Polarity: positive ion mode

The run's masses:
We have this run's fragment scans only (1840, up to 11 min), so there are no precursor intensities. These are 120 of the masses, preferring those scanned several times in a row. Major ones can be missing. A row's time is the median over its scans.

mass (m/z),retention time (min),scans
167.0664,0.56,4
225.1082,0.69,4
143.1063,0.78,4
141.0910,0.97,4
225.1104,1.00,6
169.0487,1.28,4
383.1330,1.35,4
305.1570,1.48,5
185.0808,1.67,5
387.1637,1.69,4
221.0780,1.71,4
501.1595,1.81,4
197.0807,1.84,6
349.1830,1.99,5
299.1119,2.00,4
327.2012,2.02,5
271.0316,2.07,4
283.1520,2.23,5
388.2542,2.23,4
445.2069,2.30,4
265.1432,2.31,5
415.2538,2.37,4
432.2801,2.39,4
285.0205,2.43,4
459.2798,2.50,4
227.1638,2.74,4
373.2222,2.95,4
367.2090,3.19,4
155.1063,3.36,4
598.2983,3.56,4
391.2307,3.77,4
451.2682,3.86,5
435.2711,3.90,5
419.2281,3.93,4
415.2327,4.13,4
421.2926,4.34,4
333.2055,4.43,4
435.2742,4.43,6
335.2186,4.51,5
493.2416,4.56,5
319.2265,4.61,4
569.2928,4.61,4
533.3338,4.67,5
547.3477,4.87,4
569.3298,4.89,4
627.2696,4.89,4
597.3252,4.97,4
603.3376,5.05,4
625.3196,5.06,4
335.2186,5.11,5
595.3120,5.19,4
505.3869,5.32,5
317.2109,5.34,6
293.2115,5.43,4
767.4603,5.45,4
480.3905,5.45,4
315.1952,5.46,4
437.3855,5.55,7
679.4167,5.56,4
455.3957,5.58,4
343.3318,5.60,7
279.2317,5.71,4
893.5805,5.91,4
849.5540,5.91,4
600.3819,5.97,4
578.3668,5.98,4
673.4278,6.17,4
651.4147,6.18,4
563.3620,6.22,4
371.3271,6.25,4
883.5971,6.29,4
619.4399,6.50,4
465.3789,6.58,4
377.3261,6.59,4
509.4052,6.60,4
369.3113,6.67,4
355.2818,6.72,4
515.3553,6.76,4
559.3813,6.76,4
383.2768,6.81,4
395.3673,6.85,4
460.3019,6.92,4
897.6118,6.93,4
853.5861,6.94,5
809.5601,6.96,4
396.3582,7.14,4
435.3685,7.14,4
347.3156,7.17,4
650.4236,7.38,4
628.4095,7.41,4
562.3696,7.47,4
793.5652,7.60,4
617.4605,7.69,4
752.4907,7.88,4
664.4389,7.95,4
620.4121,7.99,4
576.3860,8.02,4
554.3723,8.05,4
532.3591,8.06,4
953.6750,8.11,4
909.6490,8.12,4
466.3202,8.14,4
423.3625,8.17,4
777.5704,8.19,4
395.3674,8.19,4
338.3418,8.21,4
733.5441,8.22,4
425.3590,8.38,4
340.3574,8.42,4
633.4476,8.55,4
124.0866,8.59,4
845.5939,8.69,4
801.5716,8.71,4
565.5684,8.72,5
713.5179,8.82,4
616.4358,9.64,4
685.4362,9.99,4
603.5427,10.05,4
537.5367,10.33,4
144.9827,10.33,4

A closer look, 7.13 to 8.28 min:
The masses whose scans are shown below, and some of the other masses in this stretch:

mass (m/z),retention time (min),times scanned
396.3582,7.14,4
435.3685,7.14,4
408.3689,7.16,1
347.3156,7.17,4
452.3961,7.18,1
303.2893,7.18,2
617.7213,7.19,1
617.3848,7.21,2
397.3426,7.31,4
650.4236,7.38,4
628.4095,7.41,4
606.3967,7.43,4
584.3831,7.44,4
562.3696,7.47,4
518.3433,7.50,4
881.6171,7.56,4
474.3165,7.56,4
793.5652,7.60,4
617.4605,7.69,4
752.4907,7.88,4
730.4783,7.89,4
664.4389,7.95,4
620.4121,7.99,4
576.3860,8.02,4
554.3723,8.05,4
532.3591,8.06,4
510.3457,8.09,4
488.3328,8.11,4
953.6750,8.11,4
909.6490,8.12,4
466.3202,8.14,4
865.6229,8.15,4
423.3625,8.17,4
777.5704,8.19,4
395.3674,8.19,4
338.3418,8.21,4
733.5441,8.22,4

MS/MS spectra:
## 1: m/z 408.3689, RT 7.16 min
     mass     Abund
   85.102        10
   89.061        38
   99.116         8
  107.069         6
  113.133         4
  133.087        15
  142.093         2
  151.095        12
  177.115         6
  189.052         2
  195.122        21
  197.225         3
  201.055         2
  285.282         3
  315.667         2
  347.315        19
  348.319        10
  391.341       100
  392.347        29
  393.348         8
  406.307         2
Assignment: Losses from the precursor: NH3 to 391.341. By mass alone: 99.116 C7H15+. Formula: undetermined. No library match.

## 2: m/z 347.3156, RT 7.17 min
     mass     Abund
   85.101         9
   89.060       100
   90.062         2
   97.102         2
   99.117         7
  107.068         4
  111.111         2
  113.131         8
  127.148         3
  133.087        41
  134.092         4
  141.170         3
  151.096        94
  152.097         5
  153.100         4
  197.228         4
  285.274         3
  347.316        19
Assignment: Likely 2-[2-(2-tetradecoxyethoxy)ethoxy]ethanol, CCCCCCCCCCCCCCOCCOCCOCCO or a close isomer (C20H42O4, [M+H]+). Estimated probability 0.72. Class: Organooxygen compounds.
Peaks: 85.101 = C6H13+; 99.117 = C7H15+; 113.131 = C8H17+; 151.096 = C6H15O4+; 347.316 = C20H43O4+ (precursor)

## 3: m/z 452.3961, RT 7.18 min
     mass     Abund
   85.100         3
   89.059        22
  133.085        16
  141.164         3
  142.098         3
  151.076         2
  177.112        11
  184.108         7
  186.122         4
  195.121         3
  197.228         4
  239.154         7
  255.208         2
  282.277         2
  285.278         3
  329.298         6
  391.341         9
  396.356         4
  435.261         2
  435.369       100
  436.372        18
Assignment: Best ion formula, uncertain: C24H54NO6+. A better scan would help confirm this. Estimated probability 0.72.
Candidates for C24H50O6 [M+NH4]+, with the chance of each: CCCCCCCCCCCCCCOCCOCCOCCOCCOCCO: 25%; something else: 75%
Peaks: 391.341 = C22H47O5+ loss of C2H7NO; 435.369 = C24H51O6+ loss of NH3

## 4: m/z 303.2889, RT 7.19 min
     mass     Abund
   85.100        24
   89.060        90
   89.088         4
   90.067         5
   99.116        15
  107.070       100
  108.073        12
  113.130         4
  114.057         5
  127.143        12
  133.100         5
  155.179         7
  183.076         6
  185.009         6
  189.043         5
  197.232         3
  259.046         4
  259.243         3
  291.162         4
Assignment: Best ion formula, uncertain: C18H39O3+. A better scan would help confirm this. Estimated probability 0.77.
Candidates for C18H38O3 [M+H]+, with the chance of each: 2-(2-tetradecoxyethoxy)ethanol, CCCCCCCCCCCCCCOCCOCCO: 10%; 2-methoxy-3-tetradecoxypropan-1-ol, CCCCCCCCCCCCCCOCC(CO)OC: 6%; 2-(2-tetradecan-4-yloxyethoxy)ethanol, CCCCCCCCCCC(CCC)OCCOCCO: 5%; 2-(2-tetradecan-7-yloxyethoxy)ethanol, CCCCCCCC(CCCCCC)OCCOCCO: 3%; 2-[2-(8-ethyldodecan-6-yloxy)ethoxy]ethanol, CCCCCC(CC(CC)CCCC)OCCOCCO: 3%; something else: 73%
Peaks: 99.116 = C7H15+; 107.070 = C4H11O3+; 155.179 = C11H23+

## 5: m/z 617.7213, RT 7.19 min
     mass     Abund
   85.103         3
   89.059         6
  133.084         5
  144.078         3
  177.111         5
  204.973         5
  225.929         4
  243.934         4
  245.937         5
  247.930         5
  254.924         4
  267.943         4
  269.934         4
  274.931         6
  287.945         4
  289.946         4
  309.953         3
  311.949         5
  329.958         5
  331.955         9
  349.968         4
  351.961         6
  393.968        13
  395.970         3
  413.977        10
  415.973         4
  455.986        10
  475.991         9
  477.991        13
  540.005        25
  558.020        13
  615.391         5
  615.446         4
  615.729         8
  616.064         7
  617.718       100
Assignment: Likely inorganic or metal-containing ion. Estimated probability 0.80.

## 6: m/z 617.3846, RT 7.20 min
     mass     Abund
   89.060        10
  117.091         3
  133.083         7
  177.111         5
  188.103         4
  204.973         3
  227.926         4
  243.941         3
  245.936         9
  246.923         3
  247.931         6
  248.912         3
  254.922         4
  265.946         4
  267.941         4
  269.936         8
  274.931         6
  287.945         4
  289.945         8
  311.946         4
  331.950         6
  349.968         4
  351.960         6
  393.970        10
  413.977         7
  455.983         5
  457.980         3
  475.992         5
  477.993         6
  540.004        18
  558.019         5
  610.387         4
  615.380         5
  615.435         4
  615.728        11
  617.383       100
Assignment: By mass alone: 117.091 C6H13O2+. Formula: undetermined. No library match.

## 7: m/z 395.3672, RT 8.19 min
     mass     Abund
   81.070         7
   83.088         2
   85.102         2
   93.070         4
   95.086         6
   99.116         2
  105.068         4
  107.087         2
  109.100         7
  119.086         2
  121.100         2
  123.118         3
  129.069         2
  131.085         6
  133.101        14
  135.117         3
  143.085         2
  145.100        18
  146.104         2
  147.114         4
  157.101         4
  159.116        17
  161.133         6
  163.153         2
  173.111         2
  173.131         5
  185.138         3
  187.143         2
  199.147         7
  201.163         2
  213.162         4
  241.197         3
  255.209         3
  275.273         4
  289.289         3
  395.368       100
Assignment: Best ion formula, uncertain: C29H47+. Estimated probability 0.88. Class: Steroids and steroid derivatives.
Candidates, with the chance of each: Ikshusterol, CCC(CCC(C)C1CCC2C3C(O)C=C4CC(O)CCC4(C)C3CCC12C)C(C)C as [M+H-2H2O]+: 19%; Stigmast-4-ene-3,6-diol, CCC(CCC(C)C1CCC2C3CC(O)C4=CC(O)CCC4(C)C3CCC12C)C(C)C as [M+H-2H2O]+: 4%; CCC(CCC(C)C1CCC2C3C=CC4=CC=CCC4(C)C3CCC12C)C(C)C as [M+H]+: 4%; something else: 73%
Peaks: 81.070 = C6H9+; 93.070 = C7H9+; 95.086 = C7H11+; 99.116 = C7H15+; 109.100 = C8H13+; 119.086 = C9H11+; 121.100 = C9H13+; 129.069 = C10H9+; 131.085 = C10H11+; 133.101 = C10H13+; 135.117 = C10H15+; 143.085 = C11H11+; 145.100 = C11H13+; 157.101 = C12H13+; 159.116 = C12H15+; 161.133 = C12H17+; 199.147 = C15H19+; 201.163 = C15H21+; 255.209 = C19H27+; 275.273 = C20H35+; 289.289 = C21H37+; 395.368 = C29H47+ (precursor)

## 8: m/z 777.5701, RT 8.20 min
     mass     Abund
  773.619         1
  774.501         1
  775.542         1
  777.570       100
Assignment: Best ion formula, uncertain: C40H82NaO12+. Another ion of the same compound would help confirm this.

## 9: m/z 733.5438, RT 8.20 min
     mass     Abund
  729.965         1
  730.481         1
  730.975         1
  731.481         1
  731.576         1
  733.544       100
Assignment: Best ion formula, uncertain: C38H78NaO11+. Another ion of the same compound would help confirm this.

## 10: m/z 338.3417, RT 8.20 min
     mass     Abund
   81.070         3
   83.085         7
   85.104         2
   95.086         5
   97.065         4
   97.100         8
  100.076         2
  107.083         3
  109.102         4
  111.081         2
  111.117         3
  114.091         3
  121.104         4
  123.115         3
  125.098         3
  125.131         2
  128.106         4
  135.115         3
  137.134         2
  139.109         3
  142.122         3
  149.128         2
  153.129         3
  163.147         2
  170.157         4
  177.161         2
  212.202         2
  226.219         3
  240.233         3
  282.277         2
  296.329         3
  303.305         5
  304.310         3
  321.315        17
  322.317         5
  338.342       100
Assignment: C22H44NO+; most likely C22H43NO as [M+H]+. No structure assigned. Estimated probability 0.95. Class: Fatty Acyls.
Peaks: 81.070 = C6H9+; 83.085 = C6H11+; 95.086 = C7H11+; 97.065 = C6H9O+; 97.100 = C7H13+; 100.076 = C5H10NO+; 109.102 = C8H13+; 111.081 = C7H11O+; 111.117 = C8H15+; 114.091 = C6H12NO+; 125.131 = C9H17+; 142.122 = C8H16NO+; 163.147 = C12H19+; 282.277 = C18H36NO+ loss of C4H8; 303.305 = C22H39+ loss of H2O + NH3; 321.315 = C22H41O+ loss of NH3; 338.342 = C22H44NO+ (precursor)

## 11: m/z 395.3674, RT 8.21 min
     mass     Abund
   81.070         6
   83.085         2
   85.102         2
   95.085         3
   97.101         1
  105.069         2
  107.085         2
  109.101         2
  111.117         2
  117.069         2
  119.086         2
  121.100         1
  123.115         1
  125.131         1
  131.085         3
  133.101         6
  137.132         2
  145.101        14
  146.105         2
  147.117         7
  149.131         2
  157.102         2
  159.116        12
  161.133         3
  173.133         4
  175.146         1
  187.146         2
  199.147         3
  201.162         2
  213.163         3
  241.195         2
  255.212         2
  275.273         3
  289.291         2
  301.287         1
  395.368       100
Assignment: Best ion formula, uncertain: C29H47+. Estimated probability 0.88. Class: Steroids and steroid derivatives.
Candidates, with the chance of each: Ikshusterol, CCC(CCC(C)C1CCC2C3C(O)C=C4CC(O)CCC4(C)C3CCC12C)C(C)C as [M+H-2H2O]+: 19%; Stigmast-4-ene-3,6-diol, CCC(CCC(C)C1CCC2C3CC(O)C4=CC(O)CCC4(C)C3CCC12C)C(C)C as [M+H-2H2O]+: 4%; CCC(CCC(C)C1CCC2C3C=CC4=CC=CCC4(C)C3CCC12C)C(C)C as [M+H]+: 4%; something else: 73%
Peaks: 81.070 = C6H9+; 83.085 = C6H11+; 85.102 = C6H13+; 95.085 = C7H11+; 97.101 = C7H13+; 105.069 = C8H9+; 107.085 = C8H11+; 109.101 = C8H13+; 111.117 = C8H15+; 117.069 = C9H9+; 119.086 = C9H11+; 121.100 = C9H13+; 125.131 = C9H17+; 131.085 = C10H11+; 133.101 = C10H13+; 137.132 = C10H17+; 145.101 = C11H13+; 147.117 = C11H15+; 159.116 = C12H15+; 161.133 = C12H17+; 173.133 = C13H17+; 199.147 = C15H19+; 201.162 = C15H21+; 213.163 = C16H21+; 241.195 = C18H25+; 275.273 = C20H35+; 301.287 = C22H37+ loss of C7H10; 395.368 = C29H47+ (precursor)

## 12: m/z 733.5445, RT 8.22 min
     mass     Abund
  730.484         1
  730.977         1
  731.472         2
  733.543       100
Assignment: Best ion formula, uncertain: C38H78NaO11+. Another ion of the same compound would help confirm this.

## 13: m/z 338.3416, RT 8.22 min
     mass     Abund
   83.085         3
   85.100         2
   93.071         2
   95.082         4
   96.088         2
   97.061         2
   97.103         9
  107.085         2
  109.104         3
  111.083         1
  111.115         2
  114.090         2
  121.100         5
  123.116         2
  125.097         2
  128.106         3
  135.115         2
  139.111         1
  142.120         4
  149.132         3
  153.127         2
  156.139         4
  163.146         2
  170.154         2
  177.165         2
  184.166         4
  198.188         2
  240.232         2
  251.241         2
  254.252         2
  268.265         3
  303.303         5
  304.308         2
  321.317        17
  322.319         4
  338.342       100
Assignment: Ion formula C22H44NO+; adduct and structure open. A better scan would help confirm this.

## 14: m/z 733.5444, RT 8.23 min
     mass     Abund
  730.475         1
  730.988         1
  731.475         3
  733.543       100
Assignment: Best ion formula, uncertain: C38H78NaO11+. Another ion of the same compound would help confirm this.

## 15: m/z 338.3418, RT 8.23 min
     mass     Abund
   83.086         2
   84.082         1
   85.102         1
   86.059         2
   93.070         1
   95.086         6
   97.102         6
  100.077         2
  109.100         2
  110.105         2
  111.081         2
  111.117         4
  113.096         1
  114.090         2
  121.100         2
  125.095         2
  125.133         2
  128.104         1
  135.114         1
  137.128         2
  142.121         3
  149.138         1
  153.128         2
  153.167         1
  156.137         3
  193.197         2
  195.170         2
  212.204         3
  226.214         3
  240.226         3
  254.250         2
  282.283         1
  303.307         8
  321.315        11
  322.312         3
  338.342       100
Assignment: Likely the lipid FA 22:1 amide (C22H43NO, [M+H]+).

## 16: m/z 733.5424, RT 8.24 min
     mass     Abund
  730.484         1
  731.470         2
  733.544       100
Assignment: Best ion formula, uncertain: C38H78NaO11+. Another ion of the same compound would help confirm this.

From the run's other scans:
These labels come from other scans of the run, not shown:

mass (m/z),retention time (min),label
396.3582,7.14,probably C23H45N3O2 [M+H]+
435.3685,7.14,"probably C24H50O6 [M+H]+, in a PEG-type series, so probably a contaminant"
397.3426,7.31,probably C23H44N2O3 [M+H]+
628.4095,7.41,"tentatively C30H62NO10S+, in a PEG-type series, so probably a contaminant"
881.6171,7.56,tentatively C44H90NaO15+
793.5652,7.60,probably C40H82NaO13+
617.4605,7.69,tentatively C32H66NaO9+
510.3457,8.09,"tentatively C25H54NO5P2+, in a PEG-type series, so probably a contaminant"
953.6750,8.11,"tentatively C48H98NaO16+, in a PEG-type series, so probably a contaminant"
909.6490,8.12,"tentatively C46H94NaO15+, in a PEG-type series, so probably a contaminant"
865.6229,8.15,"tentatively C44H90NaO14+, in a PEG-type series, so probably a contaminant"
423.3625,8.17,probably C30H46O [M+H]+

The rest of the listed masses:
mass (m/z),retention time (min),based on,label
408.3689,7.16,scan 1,unlabelled
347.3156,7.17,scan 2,"likely 2-[2-(2-tetradecoxyethoxy)ethoxy]ethanol or an isomer, C20H42O4 [M+H]+, usually a lab contaminant"
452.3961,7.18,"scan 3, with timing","probably [M+NH4]+ of the molecule that gives 435.3685 (C24H50O6), in a PEG-type series, so probably a contaminant"
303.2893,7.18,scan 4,tentatively C18H39O3+
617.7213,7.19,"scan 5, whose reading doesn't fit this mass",unlabelled
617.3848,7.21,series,"probably an ethoxylated polymer, in a series with steps of C2H4O"
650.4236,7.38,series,"probably an ethoxylated polymer, in a series with steps of C2H4O"
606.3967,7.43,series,"probably an ethoxylated polymer, in a series with steps of C2H4O"
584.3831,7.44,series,"probably an ethoxylated polymer, in a series with steps of C2H4O"
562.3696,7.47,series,"probably an ethoxylated polymer, in a series with steps of C2H4O"
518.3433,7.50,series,"probably an ethoxylated polymer, in a series with steps of C2H4O"
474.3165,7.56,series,"probably an ethoxylated polymer, in a series with steps of C2H4O"
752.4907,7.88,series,"probably an ethoxylated polymer, in a series with steps of C2H4O"
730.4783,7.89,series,"probably an ethoxylated polymer, in a series with steps of C2H4O"
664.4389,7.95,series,"probably an ethoxylated polymer, in a series with steps of C2H4O"
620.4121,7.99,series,"probably an ethoxylated polymer, in a series with steps of C2H4O"
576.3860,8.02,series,"probably an ethoxylated polymer, in a series with steps of C2H4O"
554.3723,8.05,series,"probably an ethoxylated polymer, in a series with steps of C2H4O"
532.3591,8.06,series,"probably an ethoxylated polymer, in a series with steps of C2H4O"
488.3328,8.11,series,"probably an ethoxylated polymer, in a series with steps of C2H4O"
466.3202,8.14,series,"probably an ethoxylated polymer, in a series with steps of C2H4O"
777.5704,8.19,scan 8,"tentatively C40H82NaO12+, in a PEG-type series, so probably a contaminant"
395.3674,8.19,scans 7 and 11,tentatively C29H47+
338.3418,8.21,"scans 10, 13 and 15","likely FA 22:1 amide, C22H43NO [M+H]+, usually a lab contaminant"
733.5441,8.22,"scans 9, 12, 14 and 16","tentatively C38H78NaO11+, in a PEG-type series, so probably a contaminant"

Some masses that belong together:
- At 7.14 min, 2 masses probably come from one molecule, C24H50O6, in a PEG-type series, so probably a contaminant: 435.3685 [M+H]+ and 452.3961 [M+NH4]+.